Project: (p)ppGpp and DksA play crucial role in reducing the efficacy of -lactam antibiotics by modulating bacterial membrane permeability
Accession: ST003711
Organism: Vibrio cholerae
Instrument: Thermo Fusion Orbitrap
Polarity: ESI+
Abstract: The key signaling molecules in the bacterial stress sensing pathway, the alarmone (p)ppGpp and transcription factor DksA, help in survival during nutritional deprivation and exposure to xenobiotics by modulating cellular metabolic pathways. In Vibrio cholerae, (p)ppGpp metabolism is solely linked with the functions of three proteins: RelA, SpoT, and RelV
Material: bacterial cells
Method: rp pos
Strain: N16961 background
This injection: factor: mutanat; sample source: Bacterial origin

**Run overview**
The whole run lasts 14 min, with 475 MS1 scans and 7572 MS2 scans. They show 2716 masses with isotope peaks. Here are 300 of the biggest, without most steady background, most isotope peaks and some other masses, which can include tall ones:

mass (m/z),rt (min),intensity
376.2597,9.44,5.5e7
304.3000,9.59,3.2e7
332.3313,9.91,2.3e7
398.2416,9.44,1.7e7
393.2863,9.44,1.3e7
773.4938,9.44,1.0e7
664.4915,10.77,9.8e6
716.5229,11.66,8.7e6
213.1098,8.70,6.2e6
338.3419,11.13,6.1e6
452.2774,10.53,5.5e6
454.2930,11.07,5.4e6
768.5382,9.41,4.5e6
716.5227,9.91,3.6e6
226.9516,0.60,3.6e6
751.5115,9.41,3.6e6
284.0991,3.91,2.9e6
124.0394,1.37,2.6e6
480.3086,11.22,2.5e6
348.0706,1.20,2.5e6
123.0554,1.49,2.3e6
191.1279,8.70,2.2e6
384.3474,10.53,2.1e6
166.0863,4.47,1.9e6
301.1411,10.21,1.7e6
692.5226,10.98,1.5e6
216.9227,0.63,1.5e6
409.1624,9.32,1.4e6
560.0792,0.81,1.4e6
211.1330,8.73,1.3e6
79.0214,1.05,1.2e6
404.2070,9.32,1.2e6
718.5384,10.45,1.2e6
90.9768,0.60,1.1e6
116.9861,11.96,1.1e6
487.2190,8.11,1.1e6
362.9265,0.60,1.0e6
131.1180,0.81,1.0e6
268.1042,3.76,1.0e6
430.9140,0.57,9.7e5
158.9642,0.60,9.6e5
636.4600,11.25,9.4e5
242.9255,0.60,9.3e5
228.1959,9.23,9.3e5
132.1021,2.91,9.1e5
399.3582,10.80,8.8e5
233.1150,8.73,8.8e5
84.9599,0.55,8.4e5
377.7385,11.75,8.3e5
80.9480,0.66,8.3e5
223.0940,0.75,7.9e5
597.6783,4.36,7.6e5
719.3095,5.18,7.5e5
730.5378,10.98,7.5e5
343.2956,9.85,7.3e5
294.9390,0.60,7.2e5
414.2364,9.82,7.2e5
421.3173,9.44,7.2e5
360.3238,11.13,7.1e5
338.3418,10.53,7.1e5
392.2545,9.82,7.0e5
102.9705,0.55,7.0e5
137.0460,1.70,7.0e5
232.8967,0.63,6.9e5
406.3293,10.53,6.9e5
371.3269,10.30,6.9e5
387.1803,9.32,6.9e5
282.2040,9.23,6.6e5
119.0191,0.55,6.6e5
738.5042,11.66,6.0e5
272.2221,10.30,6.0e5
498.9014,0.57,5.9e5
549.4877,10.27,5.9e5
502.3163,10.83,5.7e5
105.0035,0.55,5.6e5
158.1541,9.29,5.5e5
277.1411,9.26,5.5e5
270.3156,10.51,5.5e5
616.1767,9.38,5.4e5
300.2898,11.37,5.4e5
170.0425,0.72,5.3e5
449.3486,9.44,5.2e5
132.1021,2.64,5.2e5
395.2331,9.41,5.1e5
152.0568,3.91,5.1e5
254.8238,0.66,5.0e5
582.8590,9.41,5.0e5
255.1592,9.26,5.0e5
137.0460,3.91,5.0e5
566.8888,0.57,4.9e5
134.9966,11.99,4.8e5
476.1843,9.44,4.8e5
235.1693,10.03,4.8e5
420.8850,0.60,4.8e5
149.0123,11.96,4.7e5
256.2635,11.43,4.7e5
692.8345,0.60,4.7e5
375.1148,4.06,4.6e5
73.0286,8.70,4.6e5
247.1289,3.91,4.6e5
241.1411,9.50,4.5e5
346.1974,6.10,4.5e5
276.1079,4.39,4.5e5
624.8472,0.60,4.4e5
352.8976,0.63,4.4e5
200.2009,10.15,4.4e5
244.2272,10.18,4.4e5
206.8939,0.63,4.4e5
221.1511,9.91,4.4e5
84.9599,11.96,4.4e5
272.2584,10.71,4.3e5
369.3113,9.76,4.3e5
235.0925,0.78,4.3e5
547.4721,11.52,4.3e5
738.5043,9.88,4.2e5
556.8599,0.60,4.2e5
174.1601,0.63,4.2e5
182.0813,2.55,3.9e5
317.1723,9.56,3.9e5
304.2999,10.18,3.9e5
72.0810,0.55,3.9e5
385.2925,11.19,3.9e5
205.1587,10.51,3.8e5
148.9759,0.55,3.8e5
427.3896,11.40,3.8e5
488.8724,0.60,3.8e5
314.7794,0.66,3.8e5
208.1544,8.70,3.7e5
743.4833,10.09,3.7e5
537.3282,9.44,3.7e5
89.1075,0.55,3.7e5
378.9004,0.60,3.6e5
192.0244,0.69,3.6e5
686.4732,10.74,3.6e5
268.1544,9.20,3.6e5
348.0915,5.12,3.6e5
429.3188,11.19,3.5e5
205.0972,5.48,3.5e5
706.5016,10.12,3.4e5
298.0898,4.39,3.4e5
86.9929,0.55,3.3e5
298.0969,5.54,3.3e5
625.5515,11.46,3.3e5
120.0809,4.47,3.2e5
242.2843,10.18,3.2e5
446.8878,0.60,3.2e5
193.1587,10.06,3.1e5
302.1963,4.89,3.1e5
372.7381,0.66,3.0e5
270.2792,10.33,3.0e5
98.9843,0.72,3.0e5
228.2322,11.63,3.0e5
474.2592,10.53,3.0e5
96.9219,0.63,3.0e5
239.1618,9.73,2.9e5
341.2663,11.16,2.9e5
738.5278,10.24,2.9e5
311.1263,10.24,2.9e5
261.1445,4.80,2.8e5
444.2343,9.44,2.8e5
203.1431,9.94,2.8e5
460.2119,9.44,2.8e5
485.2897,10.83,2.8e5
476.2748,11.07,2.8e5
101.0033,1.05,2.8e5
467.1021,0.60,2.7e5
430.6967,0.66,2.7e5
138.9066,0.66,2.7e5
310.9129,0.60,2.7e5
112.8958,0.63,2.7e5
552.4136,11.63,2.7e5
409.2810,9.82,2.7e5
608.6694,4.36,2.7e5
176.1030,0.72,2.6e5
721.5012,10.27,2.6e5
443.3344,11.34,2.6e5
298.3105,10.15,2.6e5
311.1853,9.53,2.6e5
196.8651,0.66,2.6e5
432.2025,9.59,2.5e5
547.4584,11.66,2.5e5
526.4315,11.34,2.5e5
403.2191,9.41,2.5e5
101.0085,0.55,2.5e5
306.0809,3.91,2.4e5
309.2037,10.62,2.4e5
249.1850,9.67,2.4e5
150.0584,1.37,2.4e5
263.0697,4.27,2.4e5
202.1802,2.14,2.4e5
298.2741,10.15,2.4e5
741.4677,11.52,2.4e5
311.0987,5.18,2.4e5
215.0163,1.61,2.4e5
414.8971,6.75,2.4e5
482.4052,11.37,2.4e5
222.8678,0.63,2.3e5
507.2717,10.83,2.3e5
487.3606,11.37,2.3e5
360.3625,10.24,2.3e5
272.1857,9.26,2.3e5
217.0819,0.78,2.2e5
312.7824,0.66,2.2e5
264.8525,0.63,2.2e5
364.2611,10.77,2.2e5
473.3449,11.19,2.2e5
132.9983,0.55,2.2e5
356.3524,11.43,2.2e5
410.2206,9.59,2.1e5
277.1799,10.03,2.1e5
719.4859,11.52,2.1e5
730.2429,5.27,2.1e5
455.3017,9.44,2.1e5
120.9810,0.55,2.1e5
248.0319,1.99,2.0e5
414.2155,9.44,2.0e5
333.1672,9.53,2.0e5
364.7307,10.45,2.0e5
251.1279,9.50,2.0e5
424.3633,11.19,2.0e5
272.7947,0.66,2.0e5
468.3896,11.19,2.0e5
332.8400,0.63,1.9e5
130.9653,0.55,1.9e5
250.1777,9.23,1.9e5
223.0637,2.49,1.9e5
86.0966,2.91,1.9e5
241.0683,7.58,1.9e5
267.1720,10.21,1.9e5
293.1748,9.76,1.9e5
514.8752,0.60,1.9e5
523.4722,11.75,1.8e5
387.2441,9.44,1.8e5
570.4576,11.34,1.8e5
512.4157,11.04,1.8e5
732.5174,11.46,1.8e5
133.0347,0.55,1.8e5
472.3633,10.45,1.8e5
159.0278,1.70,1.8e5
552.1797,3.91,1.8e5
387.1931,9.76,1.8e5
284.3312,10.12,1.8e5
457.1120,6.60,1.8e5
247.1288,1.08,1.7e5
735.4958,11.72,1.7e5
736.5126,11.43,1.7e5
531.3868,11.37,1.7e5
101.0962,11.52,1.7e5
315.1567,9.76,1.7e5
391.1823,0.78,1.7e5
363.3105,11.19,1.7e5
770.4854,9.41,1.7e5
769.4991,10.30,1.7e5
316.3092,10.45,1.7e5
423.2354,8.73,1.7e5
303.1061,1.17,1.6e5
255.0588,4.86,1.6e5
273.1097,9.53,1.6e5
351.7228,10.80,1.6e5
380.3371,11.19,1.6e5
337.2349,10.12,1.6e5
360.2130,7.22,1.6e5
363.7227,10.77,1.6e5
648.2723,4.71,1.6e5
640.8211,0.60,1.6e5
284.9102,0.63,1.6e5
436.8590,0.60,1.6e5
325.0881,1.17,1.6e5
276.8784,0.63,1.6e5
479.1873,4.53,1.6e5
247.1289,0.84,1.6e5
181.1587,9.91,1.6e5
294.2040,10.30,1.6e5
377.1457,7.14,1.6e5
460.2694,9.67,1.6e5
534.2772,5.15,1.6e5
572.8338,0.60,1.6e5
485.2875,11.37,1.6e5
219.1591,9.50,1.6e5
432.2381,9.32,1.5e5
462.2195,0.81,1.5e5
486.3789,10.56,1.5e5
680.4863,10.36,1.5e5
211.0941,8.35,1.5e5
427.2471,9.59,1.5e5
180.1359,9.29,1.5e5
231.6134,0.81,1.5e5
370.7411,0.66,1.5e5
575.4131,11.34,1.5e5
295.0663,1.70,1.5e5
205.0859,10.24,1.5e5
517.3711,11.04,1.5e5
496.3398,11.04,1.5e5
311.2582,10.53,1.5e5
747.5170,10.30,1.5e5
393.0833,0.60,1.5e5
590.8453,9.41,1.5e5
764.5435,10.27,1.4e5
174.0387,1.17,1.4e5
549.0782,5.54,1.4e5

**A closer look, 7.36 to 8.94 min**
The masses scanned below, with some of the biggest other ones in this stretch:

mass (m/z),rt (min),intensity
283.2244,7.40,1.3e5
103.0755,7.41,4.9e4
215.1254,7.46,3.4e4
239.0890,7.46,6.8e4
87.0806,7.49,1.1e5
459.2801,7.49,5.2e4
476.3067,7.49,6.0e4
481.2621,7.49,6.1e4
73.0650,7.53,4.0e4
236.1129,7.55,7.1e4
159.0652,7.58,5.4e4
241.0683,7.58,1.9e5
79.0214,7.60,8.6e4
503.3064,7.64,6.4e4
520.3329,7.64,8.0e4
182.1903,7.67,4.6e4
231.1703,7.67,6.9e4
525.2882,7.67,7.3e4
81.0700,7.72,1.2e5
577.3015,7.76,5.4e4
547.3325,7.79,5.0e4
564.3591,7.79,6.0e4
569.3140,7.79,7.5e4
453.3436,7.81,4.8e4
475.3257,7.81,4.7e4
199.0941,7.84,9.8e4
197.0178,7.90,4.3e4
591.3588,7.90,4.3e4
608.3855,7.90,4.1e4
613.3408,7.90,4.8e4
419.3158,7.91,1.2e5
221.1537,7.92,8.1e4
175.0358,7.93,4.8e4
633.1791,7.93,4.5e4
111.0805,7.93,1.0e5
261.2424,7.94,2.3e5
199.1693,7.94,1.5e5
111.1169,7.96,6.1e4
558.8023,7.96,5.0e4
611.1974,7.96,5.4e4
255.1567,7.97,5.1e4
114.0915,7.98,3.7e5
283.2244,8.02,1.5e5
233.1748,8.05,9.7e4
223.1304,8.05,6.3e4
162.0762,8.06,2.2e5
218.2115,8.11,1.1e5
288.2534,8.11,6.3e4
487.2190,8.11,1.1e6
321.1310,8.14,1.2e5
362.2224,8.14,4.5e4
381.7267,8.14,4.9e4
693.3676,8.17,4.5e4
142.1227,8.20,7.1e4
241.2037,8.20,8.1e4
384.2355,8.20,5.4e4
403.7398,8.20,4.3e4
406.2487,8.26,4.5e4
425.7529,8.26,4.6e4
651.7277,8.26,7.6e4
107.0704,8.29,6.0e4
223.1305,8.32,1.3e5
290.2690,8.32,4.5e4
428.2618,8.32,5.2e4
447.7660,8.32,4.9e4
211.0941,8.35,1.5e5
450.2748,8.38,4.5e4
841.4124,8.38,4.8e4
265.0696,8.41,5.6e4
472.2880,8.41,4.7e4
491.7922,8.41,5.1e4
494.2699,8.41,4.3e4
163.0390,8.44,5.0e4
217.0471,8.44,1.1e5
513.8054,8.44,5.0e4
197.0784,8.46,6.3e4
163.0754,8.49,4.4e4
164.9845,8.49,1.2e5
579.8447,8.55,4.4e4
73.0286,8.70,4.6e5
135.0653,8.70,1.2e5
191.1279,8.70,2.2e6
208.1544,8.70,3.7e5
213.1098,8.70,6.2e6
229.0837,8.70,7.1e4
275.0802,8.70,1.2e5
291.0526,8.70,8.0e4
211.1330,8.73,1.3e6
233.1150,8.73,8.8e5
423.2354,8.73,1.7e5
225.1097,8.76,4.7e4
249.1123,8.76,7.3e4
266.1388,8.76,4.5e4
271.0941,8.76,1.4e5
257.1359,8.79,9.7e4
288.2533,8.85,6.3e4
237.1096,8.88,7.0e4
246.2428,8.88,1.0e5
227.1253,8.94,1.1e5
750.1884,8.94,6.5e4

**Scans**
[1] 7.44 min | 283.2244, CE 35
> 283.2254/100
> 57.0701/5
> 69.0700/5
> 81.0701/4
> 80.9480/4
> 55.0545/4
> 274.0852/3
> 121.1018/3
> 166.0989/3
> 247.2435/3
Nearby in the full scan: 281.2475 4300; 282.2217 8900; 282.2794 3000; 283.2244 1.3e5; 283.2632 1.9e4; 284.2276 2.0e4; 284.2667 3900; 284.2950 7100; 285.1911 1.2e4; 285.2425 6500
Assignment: Ion formula C15H32NaO3+; adduct and structure open. Another ion of the same compound would help confirm this.

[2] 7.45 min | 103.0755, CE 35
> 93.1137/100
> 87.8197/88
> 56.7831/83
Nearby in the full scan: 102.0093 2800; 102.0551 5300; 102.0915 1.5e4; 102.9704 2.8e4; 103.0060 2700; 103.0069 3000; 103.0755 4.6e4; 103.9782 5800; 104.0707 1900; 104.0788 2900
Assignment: Ion formula C5H11O2+; adduct and structure open. This scan alone may not settle the call. Some main peaks are unassigned, so the spectrum may be mixed.

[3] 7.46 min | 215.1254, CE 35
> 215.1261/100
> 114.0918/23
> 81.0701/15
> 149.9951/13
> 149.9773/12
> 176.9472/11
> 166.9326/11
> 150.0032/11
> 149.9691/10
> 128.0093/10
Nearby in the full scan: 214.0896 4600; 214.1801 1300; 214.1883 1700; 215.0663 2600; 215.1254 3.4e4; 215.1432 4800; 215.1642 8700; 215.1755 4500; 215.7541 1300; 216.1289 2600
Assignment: Ion formula C9H20NaO4+; adduct and structure open. Another ion of the same compound would help confirm this.

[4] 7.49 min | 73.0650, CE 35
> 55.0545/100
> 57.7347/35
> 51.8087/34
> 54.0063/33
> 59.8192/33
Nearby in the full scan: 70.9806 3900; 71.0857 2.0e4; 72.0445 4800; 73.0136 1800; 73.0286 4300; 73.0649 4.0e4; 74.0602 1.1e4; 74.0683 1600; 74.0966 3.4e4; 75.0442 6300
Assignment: Ion formula C4H9O+; adduct and structure open. Some main peaks are unassigned, so the spectrum may be mixed.

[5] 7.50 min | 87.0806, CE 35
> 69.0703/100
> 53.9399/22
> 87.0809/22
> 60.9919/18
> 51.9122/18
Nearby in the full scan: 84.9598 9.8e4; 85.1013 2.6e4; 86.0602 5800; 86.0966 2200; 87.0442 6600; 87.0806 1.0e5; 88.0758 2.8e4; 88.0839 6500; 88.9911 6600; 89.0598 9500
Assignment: C5H11O+; most likely C5H10O as [M+H]+. No structure assigned. (p = 0.71).
Possible structures for C5H10O [M+H]+ (probability):
  33% Cyclopentanol, OC1CCCC1
  5% 2-methyl-3-buten-2-ol, C=CC(C)(C)O
  3% 3-Methyl-3-buten-2-ol, (R)-, C=C(C)C(C)O
  59% not listed
Fragment ions:
  69.0703 = C5H9+ (H2O lost)
  87.0809 = C5H11O+ precursor

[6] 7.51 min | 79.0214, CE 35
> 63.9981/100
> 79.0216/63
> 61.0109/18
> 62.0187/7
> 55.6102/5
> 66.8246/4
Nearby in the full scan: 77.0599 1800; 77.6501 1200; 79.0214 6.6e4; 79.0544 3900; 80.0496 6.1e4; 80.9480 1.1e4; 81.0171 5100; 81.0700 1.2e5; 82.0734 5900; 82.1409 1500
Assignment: Dimethyl sulfoxide, C[S+](C)[O-]; C2H6OS, [M+H]+. No standard was run. (p = 0.90).
Possible structures for C2H6OS [M+H]+ (probability):
  90% Dimethyl sulfoxide, C[S+](C)[O-]
  10% not listed
Fragment ions:
  61.0109 = C2H5S+ (H2O lost)
  79.0216 = C2H7OS+ precursor

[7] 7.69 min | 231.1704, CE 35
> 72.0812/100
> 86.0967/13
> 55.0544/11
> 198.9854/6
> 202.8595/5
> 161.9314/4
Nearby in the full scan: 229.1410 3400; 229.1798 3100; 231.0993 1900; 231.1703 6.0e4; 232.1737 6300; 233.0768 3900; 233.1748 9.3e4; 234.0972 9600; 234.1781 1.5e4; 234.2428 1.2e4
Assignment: C11H23N2O3+; most likely C11H22N2O3 as [M+H]+. No structure assigned. (p = 0.99). Likely class: Carboxylic acids and derivatives.
Possible structures for C11H22N2O3 [M+H]+ (probability):
  8% Valylleucine, CC(C)CC(NC(=O)C(N)C(C)C)C(=O)O
  5% ValylIsoleucine, CCC(C)C(NC(=O)C(N)C(C)C)C(=O)O
  87% not listed
Fragment ions:
  55.0544 = C4H7+ (C7H16N2O3 lost)
  72.0812 = C4H10N+ (C7H13NO3 lost)
  86.0967 = C5H12N+ (C6H11NO3 lost)

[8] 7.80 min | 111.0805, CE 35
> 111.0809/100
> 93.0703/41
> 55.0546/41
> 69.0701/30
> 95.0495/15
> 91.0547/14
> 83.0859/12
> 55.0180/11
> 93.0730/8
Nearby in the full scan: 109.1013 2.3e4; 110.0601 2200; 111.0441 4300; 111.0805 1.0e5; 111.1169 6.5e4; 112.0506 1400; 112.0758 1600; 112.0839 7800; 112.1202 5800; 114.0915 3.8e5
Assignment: Ion formula C7H11O+; adduct and structure open. Possibly formed in the source. (p = 1.00).
Fragment ions:
  55.0180 = C3H3O+ (C4H8 lost)
  55.0546 = C4H7+ (C3H4O lost)
  69.0701 = C5H9+ (C2H2O lost)
  83.0859 = C6H11+ (CO lost)
  93.0703 = C7H9+ (H2O lost)
  95.0495 = C6H7O+ (CH4 lost)
  111.0809 = C7H11O+ precursor

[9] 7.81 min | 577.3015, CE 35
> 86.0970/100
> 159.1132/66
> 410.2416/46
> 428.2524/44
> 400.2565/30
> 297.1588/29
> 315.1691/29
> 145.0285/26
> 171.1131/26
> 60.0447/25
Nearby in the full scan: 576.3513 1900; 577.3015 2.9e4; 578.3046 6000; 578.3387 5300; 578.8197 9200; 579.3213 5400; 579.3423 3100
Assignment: C24H45N6O8S+; most likely C24H44N6O8S as [M+H]+. No structure assigned. (p = 0.95). Likely class: Carboxylic acids and derivatives.
Fragment ions:
  60.0447 = C2H6NO+
  86.0970 = C5H12N+
  145.0285 = C9H5O2+
  159.1132 = C7H15N2O2+
  171.1131 = C8H15N2O2+
  315.1691 = C15H25NO6+•
  400.2565 = C18H34N5O5+ (C6H11NO3S lost)
  410.2416 = C19H32N5O5+ (C5H13NO3S lost)
  428.2524 = C19H34N5O6+ (C5H11NO2S lost)

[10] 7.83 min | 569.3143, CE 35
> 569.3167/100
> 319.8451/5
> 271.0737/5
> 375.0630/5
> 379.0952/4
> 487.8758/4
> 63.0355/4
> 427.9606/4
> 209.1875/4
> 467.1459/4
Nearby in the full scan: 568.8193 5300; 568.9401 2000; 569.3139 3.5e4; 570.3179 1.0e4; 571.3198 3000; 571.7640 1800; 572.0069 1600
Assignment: Ion formula C24H50NaO13+; adduct and structure open. Another ion of the same compound would help confirm this.

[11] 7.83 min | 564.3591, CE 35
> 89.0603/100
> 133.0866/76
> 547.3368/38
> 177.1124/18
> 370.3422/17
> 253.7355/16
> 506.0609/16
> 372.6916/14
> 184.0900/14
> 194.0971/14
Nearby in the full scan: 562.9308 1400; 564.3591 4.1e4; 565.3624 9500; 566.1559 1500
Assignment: Appears at about the same time as scan 10, and together they fit one molecule, C24H50O13, as [M+Na]+ there and [M+NH4]+ here. Likely dodecaethylene glycol, OCCOCCOCCOCCOCCOCCOCCOCCOCCOCCOCCOCCO (C24H50O13, [M+NH4]+). (p = 0.90). Likely class: Organooxygen compounds.
Possible structures for C24H50O13 [M+NH4]+ (probability):
  90% dodecaethylene glycol, OCCOCCOCCOCCOCCOCCOCCOCCOCCOCCOCCOCCO
  10% not listed
Fragment ions:
  89.0603 = C4H9O2+
  133.0866 = C6H13O3+
  177.1124 = C8H17O4+
  184.0900 = C13H12O+•
  194.0971 = C14H12N+

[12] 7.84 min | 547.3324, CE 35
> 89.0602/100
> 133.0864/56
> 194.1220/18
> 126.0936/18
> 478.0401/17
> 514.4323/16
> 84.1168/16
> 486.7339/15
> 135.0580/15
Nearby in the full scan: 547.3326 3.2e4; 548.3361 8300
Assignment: Comes out with scan 11, and together they fit one molecule, C24H50O13, as [M+NH4]+ there and [M+H]+ here. Likely dodecaethylene glycol, OCCOCCOCCOCCOCCOCCOCCOCCOCCOCCOCCOCCO (C24H50O13, [M+H]+). (p = 0.76). Likely class: Organooxygen compounds.
Possible structures for C24H50O13 [M+H]+ (probability):
  76% dodecaethylene glycol, OCCOCCOCCOCCOCCOCCOCCOCCOCCOCCOCCOCCO
  3% OCCOCCOCCOCCOCCOCCCCOCCOCCOCCOCCOCCOO
  21% not listed
Fragment ions:
  89.0602 = C4H9O2+
  133.0864 = C6H13O3+

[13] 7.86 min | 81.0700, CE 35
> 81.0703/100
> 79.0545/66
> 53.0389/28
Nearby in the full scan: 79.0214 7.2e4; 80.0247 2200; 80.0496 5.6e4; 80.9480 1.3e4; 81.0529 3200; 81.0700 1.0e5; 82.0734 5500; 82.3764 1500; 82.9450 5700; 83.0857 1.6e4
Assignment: Ion formula C6H9+; adduct and structure open. Possibly formed in the source.

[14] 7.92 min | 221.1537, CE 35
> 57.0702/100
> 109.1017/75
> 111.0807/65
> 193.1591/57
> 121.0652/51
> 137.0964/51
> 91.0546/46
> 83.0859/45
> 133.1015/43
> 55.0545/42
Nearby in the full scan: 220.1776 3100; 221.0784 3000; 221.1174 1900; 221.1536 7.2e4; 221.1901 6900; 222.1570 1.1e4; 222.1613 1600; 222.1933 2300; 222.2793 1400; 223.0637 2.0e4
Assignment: Ion formula C14H21O2+; adduct and structure open. (p = 1.00).
Fragment ions:
  55.0545 = C4H7+ (C10H14O2 lost)
  57.0702 = C4H9+ (C10H12O2 lost)
  83.0859 = C6H11+ (C8H10O2 lost)
  91.0546 = C7H7+ (C7H14O2 lost)
  109.1017 = C8H13+ (C6H8O2 lost)
  111.0807 = C7H11O+ (C7H10O lost)
  121.0652 = C8H9O+ (C6H12O lost)
  133.1015 = C10H13+ (C4H8O2 lost)
  137.0964 = C9H13O+ (C5H8O lost)
  193.1591 = C13H21O+ (CO lost)

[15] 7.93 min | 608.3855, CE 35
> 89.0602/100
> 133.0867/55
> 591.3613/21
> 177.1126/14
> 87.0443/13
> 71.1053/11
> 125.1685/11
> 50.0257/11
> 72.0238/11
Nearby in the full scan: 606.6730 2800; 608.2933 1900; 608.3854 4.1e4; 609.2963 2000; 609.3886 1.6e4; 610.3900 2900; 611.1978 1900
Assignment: HO-PEG13-OH, OCCOCCOCCOCCOCCOCCOCCOCCOCCOCCOCCOCCOCCO; C26H54O14, [M+NH4]+. No standard was run. (p = 0.94). Likely class: Organooxygen compounds.
Possible structures for C26H54O14 [M+NH4]+ (probability):
  94% HO-PEG13-OH, OCCOCCOCCOCCOCCOCCOCCOCCOCCOCCOCCOCCOCCO
  6% not listed
Fragment ions:
  87.0443 = C4H7O2+
  89.0602 = C4H9O2+
  133.0867 = C6H13O3+
  177.1126 = C8H17O4+
  591.3613 = C26H55O14+ (NH3 lost)

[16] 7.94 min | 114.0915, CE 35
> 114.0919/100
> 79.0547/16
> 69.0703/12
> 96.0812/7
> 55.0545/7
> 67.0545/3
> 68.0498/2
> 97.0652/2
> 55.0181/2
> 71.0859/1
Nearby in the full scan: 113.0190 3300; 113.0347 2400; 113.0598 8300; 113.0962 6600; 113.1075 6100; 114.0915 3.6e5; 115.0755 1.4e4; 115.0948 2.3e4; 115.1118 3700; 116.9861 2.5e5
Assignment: Ion formula C6H12NO+; adduct and structure open. (p = 1.00).
Fragment ions:
  55.0181 = C3H3O+ (C3H9N lost)
  55.0545 = C4H7+ (C2H5NO lost)
  67.0545 = C5H7+ (CH5NO lost)
  68.0498 = C4H6N+ (C2H6O lost)
  69.0703 = C5H9+ (CH3NO lost)
  71.0859 = C5H11+ (HNCO lost)
  79.0547 = C6H7+ (H2O + NH3 lost)
  96.0812 = C6H10N+ (H2O lost)
  97.0652 = C6H9O+ (NH3 lost)
  114.0919 = C6H12NO+ precursor

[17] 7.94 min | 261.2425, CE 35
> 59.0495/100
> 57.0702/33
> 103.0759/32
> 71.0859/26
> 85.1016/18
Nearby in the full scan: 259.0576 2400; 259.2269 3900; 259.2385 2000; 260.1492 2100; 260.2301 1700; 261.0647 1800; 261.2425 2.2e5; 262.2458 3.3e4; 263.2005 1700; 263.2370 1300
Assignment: C15H33O3+; most likely C15H32O3 as [M+H]+. No structure assigned. (p = 0.97). Likely class: Organooxygen compounds.
Possible structures for C15H32O3 [M+H]+ (probability):
  45% 1-[2-(2-methoxyethoxy)ethoxy]decane, CCCCCCCCCCOCCOCCOC
  55% not listed
Fragment ions:
  57.0702 = C4H9+
  59.0495 = C3H7O+
  71.0859 = C5H11+ (C10H22O3 lost)
  85.1016 = C6H13+ (C9H20O3 lost)
  103.0759 = C5H11O2+ (C10H22O lost)

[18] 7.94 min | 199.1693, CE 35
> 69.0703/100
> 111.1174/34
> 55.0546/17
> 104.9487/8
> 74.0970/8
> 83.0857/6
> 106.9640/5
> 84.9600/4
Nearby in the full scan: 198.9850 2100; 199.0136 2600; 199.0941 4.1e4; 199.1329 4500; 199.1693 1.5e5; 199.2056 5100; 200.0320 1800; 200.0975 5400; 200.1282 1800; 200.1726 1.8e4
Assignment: Ion formula C12H23O2+; adduct and structure open. (p = 1.00).
Fragment ions:
  55.0546 = C4H7+ (C8H16O2 lost)
  69.0703 = C5H9+ (C7H14O2 lost)
  83.0857 = C6H11+ (C6H12O2 lost)
  111.1174 = C8H15+ (C4H8O2 lost)

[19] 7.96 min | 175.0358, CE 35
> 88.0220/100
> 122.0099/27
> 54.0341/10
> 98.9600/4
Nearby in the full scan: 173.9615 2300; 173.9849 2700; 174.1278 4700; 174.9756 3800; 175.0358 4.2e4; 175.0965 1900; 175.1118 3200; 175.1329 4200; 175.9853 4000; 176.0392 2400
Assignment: Ion formula C6H11N2S2+; adduct and structure open. (p = 1.00).
Fragment ions:
  54.0341 = C3H4N+ (C3H7NS2 lost)
  88.0220 = C3H6NS+ (C3H5NS lost)
  122.0099 = C3H8NS2+ (C3H3N lost)

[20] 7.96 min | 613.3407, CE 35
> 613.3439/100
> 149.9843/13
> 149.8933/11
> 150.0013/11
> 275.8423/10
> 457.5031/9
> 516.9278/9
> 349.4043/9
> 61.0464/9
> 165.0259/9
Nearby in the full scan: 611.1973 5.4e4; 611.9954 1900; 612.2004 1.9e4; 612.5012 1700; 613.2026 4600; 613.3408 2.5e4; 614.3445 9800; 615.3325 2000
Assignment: Appears at about the same time as scan 15, and the two masses fit one molecule, C26H54O14, as [M+NH4]+ there and [M+Na]+ here. So this ion is probably C26H54NaO14+.

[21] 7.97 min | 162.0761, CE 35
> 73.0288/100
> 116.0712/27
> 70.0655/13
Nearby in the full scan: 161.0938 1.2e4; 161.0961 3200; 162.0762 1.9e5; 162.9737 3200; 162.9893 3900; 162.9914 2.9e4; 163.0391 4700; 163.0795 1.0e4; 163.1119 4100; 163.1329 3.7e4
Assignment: Ion formula C6H12NO4+; adduct and structure open. (p = 0.99).
Fragment ions:
  70.0655 = C4H8N+ (C2H4O4 lost)
  73.0288 = C3H5O2+ (C3H7NO2 lost)
  116.0712 = C5H10NO2+ (CH2O2 lost)

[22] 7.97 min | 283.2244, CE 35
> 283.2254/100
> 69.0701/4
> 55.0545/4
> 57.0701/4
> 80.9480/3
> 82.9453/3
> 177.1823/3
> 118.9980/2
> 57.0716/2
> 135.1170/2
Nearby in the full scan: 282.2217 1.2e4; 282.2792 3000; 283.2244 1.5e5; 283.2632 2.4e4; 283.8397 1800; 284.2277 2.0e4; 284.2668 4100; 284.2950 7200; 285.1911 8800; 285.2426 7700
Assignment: C15H32NaO3+; most likely C15H32O3 as [M+Na]+. No structure assigned. (p = 0.90). Likely class: Organooxygen compounds. Another ion of the same compound would help confirm this.
Fragment ions:
  55.0545 = C4H7+
  57.0701 = C4H9+
  69.0701 = C5H9+
  135.1170 = C10H15+
  283.2254 = C15H32NaO3+ precursor

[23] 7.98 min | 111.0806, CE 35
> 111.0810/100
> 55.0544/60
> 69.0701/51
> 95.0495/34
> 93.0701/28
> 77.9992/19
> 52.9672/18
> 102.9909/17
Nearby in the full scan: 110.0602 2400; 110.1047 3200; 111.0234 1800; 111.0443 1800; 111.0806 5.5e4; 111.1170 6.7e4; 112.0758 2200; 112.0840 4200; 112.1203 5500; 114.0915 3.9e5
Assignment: Ion formula C7H11O+; adduct and structure open. Possibly formed in the source. (p = 1.00).
Fragment ions:
  55.0544 = C4H7+ (C3H4O lost)
  69.0701 = C5H9+ (C2H2O lost)
  93.0701 = C7H9+ (H2O lost)
  95.0495 = C6H7O+ (CH4 lost)
  111.0810 = C7H11O+ precursor

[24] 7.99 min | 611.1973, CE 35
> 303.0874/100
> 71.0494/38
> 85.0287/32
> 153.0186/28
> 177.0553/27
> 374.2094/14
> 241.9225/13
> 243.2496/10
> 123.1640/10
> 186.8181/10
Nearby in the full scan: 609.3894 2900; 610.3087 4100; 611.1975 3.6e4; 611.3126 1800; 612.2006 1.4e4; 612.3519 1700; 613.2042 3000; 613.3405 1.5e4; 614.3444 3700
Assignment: Likely Hesperidin, COc1ccc(C2CC(=O)c3c(O)cc(OC4OC(COC5OC(C)C(O)C(O)C5O)C(O)C(O)C4O)cc3O2)cc1O or a close isomer (C28H34O15, [M+H]+). (p = 0.86). Likely class: Flavonoids.
Possible structures for C28H34O15 [M+H]+ (probability):
  49% Hesperidin, COc1ccc(C2CC(=O)c3c(O)cc(OC4OC(COC5OC(C)C(O)C(O)C5O)C(O)C(O)C4O)cc3O2)cc1O
  6% Neohesperidin, COc1ccc(C2CC(=O)c3c(O)cc(OC4OC(CO)C(O)C(O)C4OC4OC(C)C(O)C(O)C4O)cc3O2)cc1O
  45% not listed
Fragment ions:
  71.0494 = C4H7O+
  85.0287 = C4H5O2+
  153.0186 = C7H5O4+
  177.0553 = C10H9O3+
  303.0874 = C16H15O6+
  374.2094 = C22H30O5+•

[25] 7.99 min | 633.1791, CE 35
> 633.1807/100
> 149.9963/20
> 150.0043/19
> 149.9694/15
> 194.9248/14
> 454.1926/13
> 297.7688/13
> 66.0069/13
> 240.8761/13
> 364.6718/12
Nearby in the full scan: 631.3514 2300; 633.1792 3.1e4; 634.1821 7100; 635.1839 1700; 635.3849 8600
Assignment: Elutes with scan 24, and together they fit one molecule, C28H34O15, as [M+H]+ there and [M+Na]+ here. So this ion is probably C28H34NaO15+.

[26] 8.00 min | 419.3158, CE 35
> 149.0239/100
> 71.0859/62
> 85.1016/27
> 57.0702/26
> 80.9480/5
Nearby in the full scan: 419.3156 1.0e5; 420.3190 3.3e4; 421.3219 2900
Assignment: Formula C26H42O4 ([M+H]+), rings plus double bonds: 6. No structure assigned.
Fragment ions:
  57.0702 = C4H9+
  71.0859 = C5H11+
  85.1016 = C6H13+
  149.0239 = C8H5O3+

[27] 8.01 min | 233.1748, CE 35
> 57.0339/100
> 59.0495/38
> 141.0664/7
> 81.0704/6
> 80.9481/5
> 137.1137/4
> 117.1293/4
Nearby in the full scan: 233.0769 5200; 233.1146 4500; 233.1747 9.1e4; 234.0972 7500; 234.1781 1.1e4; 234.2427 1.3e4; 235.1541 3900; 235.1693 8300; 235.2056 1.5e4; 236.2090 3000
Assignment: Ion formula C12H25O4+; adduct and structure open. (p = 0.98).
Possible structures (probability):
  5% C=CCOCC(C)OCC(C)OCC(C)O as [M+H]+
  5% Tetrapropylene glycol, CC(O)COC(C)COC(C)COC(C)CO as [M+H-H2O]+
  90% not listed
Fragment ions:
  57.0339 = C3H5O+ (C9H20O3 lost)
  59.0495 = C3H7O+ (C9H18O3 lost)
  81.0704 = C6H9+

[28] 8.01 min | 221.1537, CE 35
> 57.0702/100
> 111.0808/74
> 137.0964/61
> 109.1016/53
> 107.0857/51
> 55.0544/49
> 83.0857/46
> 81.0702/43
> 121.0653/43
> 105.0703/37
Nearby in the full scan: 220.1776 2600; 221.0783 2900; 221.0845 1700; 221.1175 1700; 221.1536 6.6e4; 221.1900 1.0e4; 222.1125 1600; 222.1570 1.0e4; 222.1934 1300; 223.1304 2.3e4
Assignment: Ion formula C14H21O2+; adduct and structure open. (p = 1.00).
Fragment ions:
  55.0544 = C4H7+ (C10H14O2 lost)
  57.0702 = C4H9+ (C10H12O2 lost)
  81.0702 = C6H9+ (C8H12O2 lost)
  83.0857 = C6H11+ (C8H10O2 lost)
  105.0703 = C8H9+ (C6H12O2 lost)
  107.0857 = C8H11+ (C6H10O2 lost)
  109.1016 = C8H13+ (C6H8O2 lost)
  111.0808 = C7H11O+ (C7H10O lost)
  121.0653 = C8H9O+ (C6H12O lost)
  137.0964 = C9H13O+ (C5H8O lost)

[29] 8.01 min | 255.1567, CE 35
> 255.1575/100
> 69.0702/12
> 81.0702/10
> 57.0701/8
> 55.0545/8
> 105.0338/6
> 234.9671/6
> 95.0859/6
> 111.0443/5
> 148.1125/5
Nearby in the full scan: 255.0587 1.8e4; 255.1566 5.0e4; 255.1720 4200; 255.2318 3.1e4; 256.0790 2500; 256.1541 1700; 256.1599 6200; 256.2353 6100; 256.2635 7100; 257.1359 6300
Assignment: Ion formula C12H24NaO4+; adduct and structure open. Another ion of the same compound would help confirm this. (p = 0.96).
Fragment ions:
  55.0545 = C4H7+
  57.0701 = C4H9+ (C8H15NaO4 lost)
  69.0702 = C5H9+ (C7H15NaO4 lost)
  81.0702 = C6H9+
  95.0859 = C7H11+
  111.0443 = C6H7O2+
  255.1575 = C12H24NaO4+ precursor

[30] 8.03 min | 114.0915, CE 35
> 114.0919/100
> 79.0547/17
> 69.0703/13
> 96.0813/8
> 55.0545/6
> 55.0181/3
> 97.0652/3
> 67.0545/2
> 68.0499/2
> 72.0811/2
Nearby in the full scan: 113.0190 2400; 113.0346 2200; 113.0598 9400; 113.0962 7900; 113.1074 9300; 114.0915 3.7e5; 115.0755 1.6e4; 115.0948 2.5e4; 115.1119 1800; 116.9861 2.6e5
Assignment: Ion formula C6H12NO+; adduct and structure open. (p = 1.00).
Fragment ions:
  55.0181 = C3H3O+ (C3H9N lost)
  55.0545 = C4H7+ (C2H5NO lost)
  67.0545 = C5H7+ (CH5NO lost)
  68.0499 = C4H6N+ (C2H6O lost)
  69.0703 = C5H9+ (CH3NO lost)
  72.0811 = C4H10N+ (C2H2O lost)
  79.0547 = C6H7+ (H2O + NH3 lost)
  96.0813 = C6H10N+ (H2O lost)
  97.0652 = C6H9O+ (NH3 lost)
  114.0919 = C6H12NO+ precursor

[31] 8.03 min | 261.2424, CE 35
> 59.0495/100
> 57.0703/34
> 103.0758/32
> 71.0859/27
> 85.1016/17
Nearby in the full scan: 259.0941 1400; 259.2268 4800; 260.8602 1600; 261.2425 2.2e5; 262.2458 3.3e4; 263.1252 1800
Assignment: C15H33O3+; most likely C15H32O3 as [M+H]+. No structure assigned. (p = 0.97). Likely class: Organooxygen compounds.
Possible structures for C15H32O3 [M+H]+ (probability):
  45% 1-[2-(2-methoxyethoxy)ethoxy]decane, CCCCCCCCCCOCCOCCOC
  55% not listed
Fragment ions:
  57.0703 = C4H9+
  59.0495 = C3H7O+
  71.0859 = C5H11+ (C10H22O3 lost)
  85.1016 = C6H13+ (C9H20O3 lost)
  103.0758 = C5H11O2+ (C10H22O lost)

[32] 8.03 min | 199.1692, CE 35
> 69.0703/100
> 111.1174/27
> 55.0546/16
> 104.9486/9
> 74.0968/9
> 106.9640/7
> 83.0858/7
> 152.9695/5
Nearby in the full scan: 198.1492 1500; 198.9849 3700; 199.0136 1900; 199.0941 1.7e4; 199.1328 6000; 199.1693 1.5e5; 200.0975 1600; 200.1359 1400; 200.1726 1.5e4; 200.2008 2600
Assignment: Ion formula C12H23O2+; adduct and structure open. (p = 1.00).
Fragment ions:
  55.0546 = C4H7+ (C8H16O2 lost)
  69.0703 = C5H9+ (C7H14O2 lost)
  83.0858 = C6H11+ (C6H12O2 lost)
  111.1174 = C8H15+ (C4H8O2 lost)

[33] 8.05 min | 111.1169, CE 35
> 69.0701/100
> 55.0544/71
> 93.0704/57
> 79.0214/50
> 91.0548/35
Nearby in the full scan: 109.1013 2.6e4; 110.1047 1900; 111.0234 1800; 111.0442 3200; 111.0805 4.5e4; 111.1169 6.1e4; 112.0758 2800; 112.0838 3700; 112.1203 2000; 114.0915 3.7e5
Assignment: Ion formula C8H15+; adduct and structure open. (p = 1.00).
Fragment ions:
  55.0544 = C4H7+ (C4H8 lost)
  69.0701 = C5H9+ (C3H6 lost)

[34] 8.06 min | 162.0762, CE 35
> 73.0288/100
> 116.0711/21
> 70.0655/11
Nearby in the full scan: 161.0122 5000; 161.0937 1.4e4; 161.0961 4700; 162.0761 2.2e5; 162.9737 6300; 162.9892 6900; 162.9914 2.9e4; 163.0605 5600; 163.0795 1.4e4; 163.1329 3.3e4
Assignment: Ion formula C6H12NO4+; adduct and structure open. (p = 0.99).
Fragment ions:
  70.0655 = C4H8N+ (C2H4O4 lost)
  73.0288 = C3H5O2+ (C3H7NO2 lost)
  116.0711 = C5H10NO2+ (CH2O2 lost)

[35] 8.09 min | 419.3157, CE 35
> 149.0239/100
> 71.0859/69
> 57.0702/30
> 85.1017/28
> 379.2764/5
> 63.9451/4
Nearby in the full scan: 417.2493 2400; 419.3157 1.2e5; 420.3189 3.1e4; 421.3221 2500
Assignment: Ion C26H43O4+; neutral C26H42O4, RDBE 6; structure open.
Fragment ions:
  57.0702 = C4H9+
  71.0859 = C5H11+
  85.1017 = C6H13+
  149.0239 = C8H5O3+

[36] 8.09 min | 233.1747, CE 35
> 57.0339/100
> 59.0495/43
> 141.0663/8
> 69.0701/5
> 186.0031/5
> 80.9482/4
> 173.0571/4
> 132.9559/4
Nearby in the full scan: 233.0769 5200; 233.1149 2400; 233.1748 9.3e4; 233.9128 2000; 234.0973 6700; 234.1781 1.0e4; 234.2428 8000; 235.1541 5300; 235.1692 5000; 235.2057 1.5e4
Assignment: Ion formula C12H25O4+; adduct and structure open. (p = 0.98).
Possible structures (probability):
  5% C=CCOCC(C)OCC(C)OCC(C)O as [M+H]+
  5% Tetrapropylene glycol, CC(O)COC(C)COC(C)COC(C)CO as [M+H-H2O]+
  90% not listed
Fragment ions:
  57.0339 = C3H5O+ (C9H20O3 lost)
  59.0495 = C3H7O+ (C9H18O3 lost)
  69.0701 = C5H9+ (C7H16O4 lost)

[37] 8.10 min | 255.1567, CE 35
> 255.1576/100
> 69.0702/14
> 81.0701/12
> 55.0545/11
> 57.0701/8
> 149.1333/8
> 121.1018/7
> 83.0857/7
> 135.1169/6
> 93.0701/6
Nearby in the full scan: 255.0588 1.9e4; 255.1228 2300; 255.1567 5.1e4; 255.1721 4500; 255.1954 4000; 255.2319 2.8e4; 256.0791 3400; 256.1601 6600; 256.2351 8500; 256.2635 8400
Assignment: Ion formula C12H24NaO4+; adduct and structure open. Another ion of the same compound would help confirm this. (p = 0.96).
Fragment ions:
  55.0545 = C4H7+
  57.0701 = C4H9+ (C8H15NaO4 lost)
  69.0702 = C5H9+ (C7H15NaO4 lost)
  81.0701 = C6H9+
  83.0857 = C6H11+ (C6H13NaO4 lost)
  93.0701 = C7H9+
  121.1018 = C9H13+
  135.1169 = C10H15+
  149.1333 = C11H17+
  255.1576 = C12H24NaO4+ precursor

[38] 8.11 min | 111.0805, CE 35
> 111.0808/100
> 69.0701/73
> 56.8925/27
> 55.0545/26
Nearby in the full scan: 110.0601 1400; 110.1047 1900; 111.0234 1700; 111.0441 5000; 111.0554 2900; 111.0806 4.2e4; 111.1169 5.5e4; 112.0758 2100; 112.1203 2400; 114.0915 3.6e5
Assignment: Ion formula C7H11O+; adduct and structure open. (p = 0.97).
Possible structures for C7H10O [M+H]+ (probability):
  7% hepta-1,2-dien-1-one, CCCCC=C=C=O
  4% 5-ethynoxypent-1-ene, C#COCCCC=C
  4% 1-ethynoxy-1,2-dimethylcyclopropane, C#COC1(C)CC1C
  3% 2-ethenylidenepentanal, C=C=C(C=O)CCC
  82% not listed
Fragment ions:
  55.0545 = C4H7+ (C3H4O lost)
  69.0701 = C5H9+ (C2H2O lost)
  111.0808 = C7H11O+ precursor

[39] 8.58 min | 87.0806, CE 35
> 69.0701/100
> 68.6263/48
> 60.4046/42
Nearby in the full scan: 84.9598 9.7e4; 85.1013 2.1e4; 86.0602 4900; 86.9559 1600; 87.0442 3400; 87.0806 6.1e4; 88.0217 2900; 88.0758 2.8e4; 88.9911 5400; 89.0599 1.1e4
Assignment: Ion formula C5H11O+; adduct and structure open. This scan alone may not settle the call. (p = 0.98).
Possible structures for C5H10O [M+H]+ (probability):
  13% Cyclopentanol, OC1CCCC1
  6% 2-methyl-3-buten-2-ol, C=CC(C)(C)O
  81% not listed
Fragment ions:
  69.0701 = C5H9+ (H2O lost)

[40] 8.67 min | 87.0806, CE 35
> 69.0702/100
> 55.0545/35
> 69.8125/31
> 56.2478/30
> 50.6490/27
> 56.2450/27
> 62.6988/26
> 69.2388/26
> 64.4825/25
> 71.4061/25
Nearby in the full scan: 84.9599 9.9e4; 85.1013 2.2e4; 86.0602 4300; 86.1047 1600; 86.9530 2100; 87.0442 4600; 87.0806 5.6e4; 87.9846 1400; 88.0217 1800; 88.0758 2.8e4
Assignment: C5H11O+; most likely C5H10O as [M+H]+. No structure assigned. Some main peaks are unassigned, so the spectrum may be mixed.

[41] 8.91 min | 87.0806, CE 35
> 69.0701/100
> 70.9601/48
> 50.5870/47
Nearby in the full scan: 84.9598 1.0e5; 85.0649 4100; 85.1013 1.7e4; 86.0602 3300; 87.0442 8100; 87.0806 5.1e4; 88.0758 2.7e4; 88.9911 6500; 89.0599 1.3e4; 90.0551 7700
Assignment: Ion formula C5H11O+; adduct and structure open. (p = 1.00).
Possible structures for C5H10O [M+H]+ (probability):
  7% Cyclopentanol, OC1CCCC1
  7% 2-methyl-3-buten-2-ol, C=CC(C)(C)O
  86% not listed
Fragment ions:
  69.0701 = C5H9+ (H2O lost)

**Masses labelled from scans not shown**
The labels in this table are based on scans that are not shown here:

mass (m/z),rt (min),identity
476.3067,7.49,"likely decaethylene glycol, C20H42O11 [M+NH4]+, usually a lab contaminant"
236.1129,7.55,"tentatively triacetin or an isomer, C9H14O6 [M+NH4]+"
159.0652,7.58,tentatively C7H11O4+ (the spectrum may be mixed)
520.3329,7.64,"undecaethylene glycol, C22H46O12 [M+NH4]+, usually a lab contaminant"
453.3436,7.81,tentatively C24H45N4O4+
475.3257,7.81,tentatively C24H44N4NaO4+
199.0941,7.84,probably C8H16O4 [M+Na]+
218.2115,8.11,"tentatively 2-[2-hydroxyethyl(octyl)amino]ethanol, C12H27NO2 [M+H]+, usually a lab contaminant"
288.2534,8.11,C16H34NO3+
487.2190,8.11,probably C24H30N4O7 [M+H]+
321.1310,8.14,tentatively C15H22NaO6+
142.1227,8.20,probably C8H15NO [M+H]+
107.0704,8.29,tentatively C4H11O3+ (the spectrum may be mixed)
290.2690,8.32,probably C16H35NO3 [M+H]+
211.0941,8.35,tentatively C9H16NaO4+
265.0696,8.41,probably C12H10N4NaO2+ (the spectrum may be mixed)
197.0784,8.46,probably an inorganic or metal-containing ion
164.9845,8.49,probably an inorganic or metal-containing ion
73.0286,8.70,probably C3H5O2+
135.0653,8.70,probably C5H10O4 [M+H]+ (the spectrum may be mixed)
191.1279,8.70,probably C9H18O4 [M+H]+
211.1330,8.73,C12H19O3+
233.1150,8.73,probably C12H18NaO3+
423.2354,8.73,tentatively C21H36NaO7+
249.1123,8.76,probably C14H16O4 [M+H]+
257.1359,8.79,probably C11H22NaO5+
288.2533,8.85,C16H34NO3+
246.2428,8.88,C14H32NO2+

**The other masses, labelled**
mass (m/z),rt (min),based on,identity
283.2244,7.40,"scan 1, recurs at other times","probably C15H32NaO3+ (perhaps background, or a peak's tail)"
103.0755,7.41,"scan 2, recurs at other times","probably C5H11O2+ (the spectrum may be mixed) (perhaps background, or a peak's tail)"
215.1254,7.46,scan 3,probably C9H20NaO4+
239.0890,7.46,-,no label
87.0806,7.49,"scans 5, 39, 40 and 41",probably C5H10O [M+H]+
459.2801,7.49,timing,"probably [M+H]+ of the molecule that gives 476.3067 (likely decaethylene glycol), usually a lab contaminant"
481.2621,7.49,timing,"probably [M+Na]+ of the molecule that gives 476.3067 (likely decaethylene glycol), usually a lab contaminant"
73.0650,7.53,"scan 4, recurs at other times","probably C4H9O+ (the spectrum may be mixed) (perhaps background, or a peak's tail)"
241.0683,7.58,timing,probably [M+Na]+ of the molecule that gives 236.1129 (tentatively triacetin or an isomer)
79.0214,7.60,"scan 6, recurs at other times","Dimethyl sulfoxide, C2H6OS [M+H]+, usually a lab contaminant (perhaps background, or a peak's tail)"
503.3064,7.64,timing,"probably [M+H]+ of the molecule that gives 520.3329 (undecaethylene glycol), usually a lab contaminant"
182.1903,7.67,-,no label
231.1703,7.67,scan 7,probably C11H22N2O3 [M+H]+
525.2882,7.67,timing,"probably [M+Na]+ of the molecule that gives 520.3329 (undecaethylene glycol), usually a lab contaminant"
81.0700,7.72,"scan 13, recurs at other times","probably C6H9+ (perhaps background, or a peak's tail)"
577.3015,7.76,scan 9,probably C24H44N6O8S [M+H]+
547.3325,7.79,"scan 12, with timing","probably [M+H]+ of the molecule that gives 564.3591 (likely dodecaethylene glycol), usually a lab contaminant"
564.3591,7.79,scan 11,"likely dodecaethylene glycol, C24H50O13 [M+NH4]+, usually a lab contaminant"
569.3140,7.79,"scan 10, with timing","probably [M+Na]+ of the molecule that gives 564.3591 (likely dodecaethylene glycol), usually a lab contaminant"
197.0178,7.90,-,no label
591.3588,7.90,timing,"probably [M+H]+ of the molecule that gives 608.3855 (HO-PEG13-OH), usually a lab contaminant"
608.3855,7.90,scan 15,"HO-PEG13-OH, C26H54O14 [M+NH4]+, usually a lab contaminant"
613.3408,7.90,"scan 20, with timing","probably [M+Na]+ of the molecule that gives 608.3855 (HO-PEG13-OH), usually a lab contaminant"
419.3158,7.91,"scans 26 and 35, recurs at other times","probably C26H42O4 [M+H]+ (perhaps background, or a peak's tail)"
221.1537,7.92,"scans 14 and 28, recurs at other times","C14H21O2+ (perhaps background, or a peak's tail)"
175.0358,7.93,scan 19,C6H11N2S2+
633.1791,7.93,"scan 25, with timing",probably [M+Na]+ of the molecule that gives 611.1974 (likely Hesperidin or an isomer)
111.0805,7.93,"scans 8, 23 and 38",C7H11O+
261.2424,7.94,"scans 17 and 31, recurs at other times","probably C15H32O3 [M+H]+ (perhaps background, or a peak's tail)"
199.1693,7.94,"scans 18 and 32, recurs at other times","C12H23O2+ (perhaps background, or a peak's tail)"
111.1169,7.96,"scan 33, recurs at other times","C8H15+ (perhaps background, or a peak's tail)"
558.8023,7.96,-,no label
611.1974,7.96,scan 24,"likely Hesperidin or an isomer, C28H34O15 [M+H]+"
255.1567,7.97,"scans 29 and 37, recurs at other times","probably C12H24NaO4+ (perhaps background, or a peak's tail)"
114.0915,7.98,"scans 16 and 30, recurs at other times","C6H12NO+ (perhaps background, or a peak's tail)"
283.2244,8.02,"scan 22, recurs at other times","probably C15H32O3 [M+Na]+ (perhaps background, or a peak's tail)"
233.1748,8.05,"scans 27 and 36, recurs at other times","C12H25O4+ (perhaps background, or a peak's tail)"
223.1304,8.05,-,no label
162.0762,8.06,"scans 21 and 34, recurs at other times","C6H12NO4+ (perhaps background, or a peak's tail)"
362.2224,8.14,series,"probably an ethoxylated polymer, one of a series with steps of C2H4O"
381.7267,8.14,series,"probably an ethoxylated polymer, one of a series with steps of C2H4O"
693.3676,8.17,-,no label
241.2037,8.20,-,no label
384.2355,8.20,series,"probably an ethoxylated polymer, one of a series with steps of C2H4O"
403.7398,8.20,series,"probably an ethoxylated polymer, one of a series with steps of C2H4O"
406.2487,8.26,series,"probably an ethoxylated polymer, one of a series with steps of C2H4O"
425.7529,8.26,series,"probably an ethoxylated polymer, one of a series with steps of C2H4O"
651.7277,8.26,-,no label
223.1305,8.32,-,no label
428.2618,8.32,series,"probably an ethoxylated polymer, one of a series with steps of C2H4O"
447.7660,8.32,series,"probably an ethoxylated polymer, one of a series with steps of C2H4O"
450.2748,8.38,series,"probably an ethoxylated polymer, one of a series with steps of C2H4O"
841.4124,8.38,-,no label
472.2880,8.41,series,"probably an ethoxylated polymer, one of a series with steps of C2H4O"
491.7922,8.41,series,"probably an ethoxylated polymer, one of a series with steps of C2H4O"
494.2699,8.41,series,"probably an ethoxylated polymer, one of a series with steps of C2H4O"
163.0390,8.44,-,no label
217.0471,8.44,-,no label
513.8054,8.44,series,"probably an ethoxylated polymer, one of a series with steps of C2H4O"
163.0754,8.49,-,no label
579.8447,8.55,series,"probably an ethoxylated polymer, one of a series with steps of C2H4O"
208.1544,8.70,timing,probably [M+NH4]+ of the molecule that gives 191.1279 (C9H18O4)
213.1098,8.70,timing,probably [M+Na]+ of the molecule that gives 191.1279 (C9H18O4)
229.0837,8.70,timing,probably [M+K]+ of the molecule that gives 191.1279 (C9H18O4)
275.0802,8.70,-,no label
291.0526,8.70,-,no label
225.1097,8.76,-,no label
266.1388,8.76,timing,probably [M+NH4]+ of the molecule that gives 249.1123 (C14H16O4)
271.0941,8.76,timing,probably [M+Na]+ of the molecule that gives 249.1123 (C14H16O4)
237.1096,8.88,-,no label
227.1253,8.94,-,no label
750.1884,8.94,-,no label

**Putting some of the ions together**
- At 7.49 min, 3 masses probably come from one molecule, likely decaethylene glycol (C20H42O11), usually a lab contaminant: 476.3067 [M+NH4]+, 459.2801 [M+H]+ and 481.2621 [M+Na]+.
- At 7.55 min, 2 masses probably come from one molecule, tentatively triacetin or an isomer (C9H14O6): 236.1129 [M+NH4]+ and 241.0683 [M+Na]+.
- At 7.64 min, 3 masses probably come from one molecule, undecaethylene glycol (C22H46O12), usually a lab contaminant: 520.3329 [M+NH4]+, 503.3064 [M+H]+ and 525.2882 [M+Na]+.
- At 7.79 min, 3 masses probably come from one molecule, likely dodecaethylene glycol (C24H50O13), usually a lab contaminant: 564.3591 [M+NH4]+, 547.3325 [M+H]+ and 569.3140 [M+Na]+.
- At 7.90 min, 3 masses probably come from one molecule, HO-PEG13-OH (C26H54O14), usually a lab contaminant: 608.3855 [M+NH4]+, 591.3588 [M+H]+ and 613.3408 [M+Na]+.
- At 7.96 min, 2 masses probably come from one molecule, likely Hesperidin or an isomer (C28H34O15): 611.1974 [M+H]+ and 633.1791 [M+Na]+.
- At 8.70 min, 4 masses probably come from one molecule, C9H18O4: 191.1279 [M+H]+, 213.1098 [M+Na]+, 208.1544 [M+NH4]+ and 229.0837 [M+K]+.
- At 8.76 min, 3 masses probably come from one molecule, C14H16O4: 249.1123 [M+H]+, 271.0941 [M+Na]+ and 266.1388 [M+NH4]+.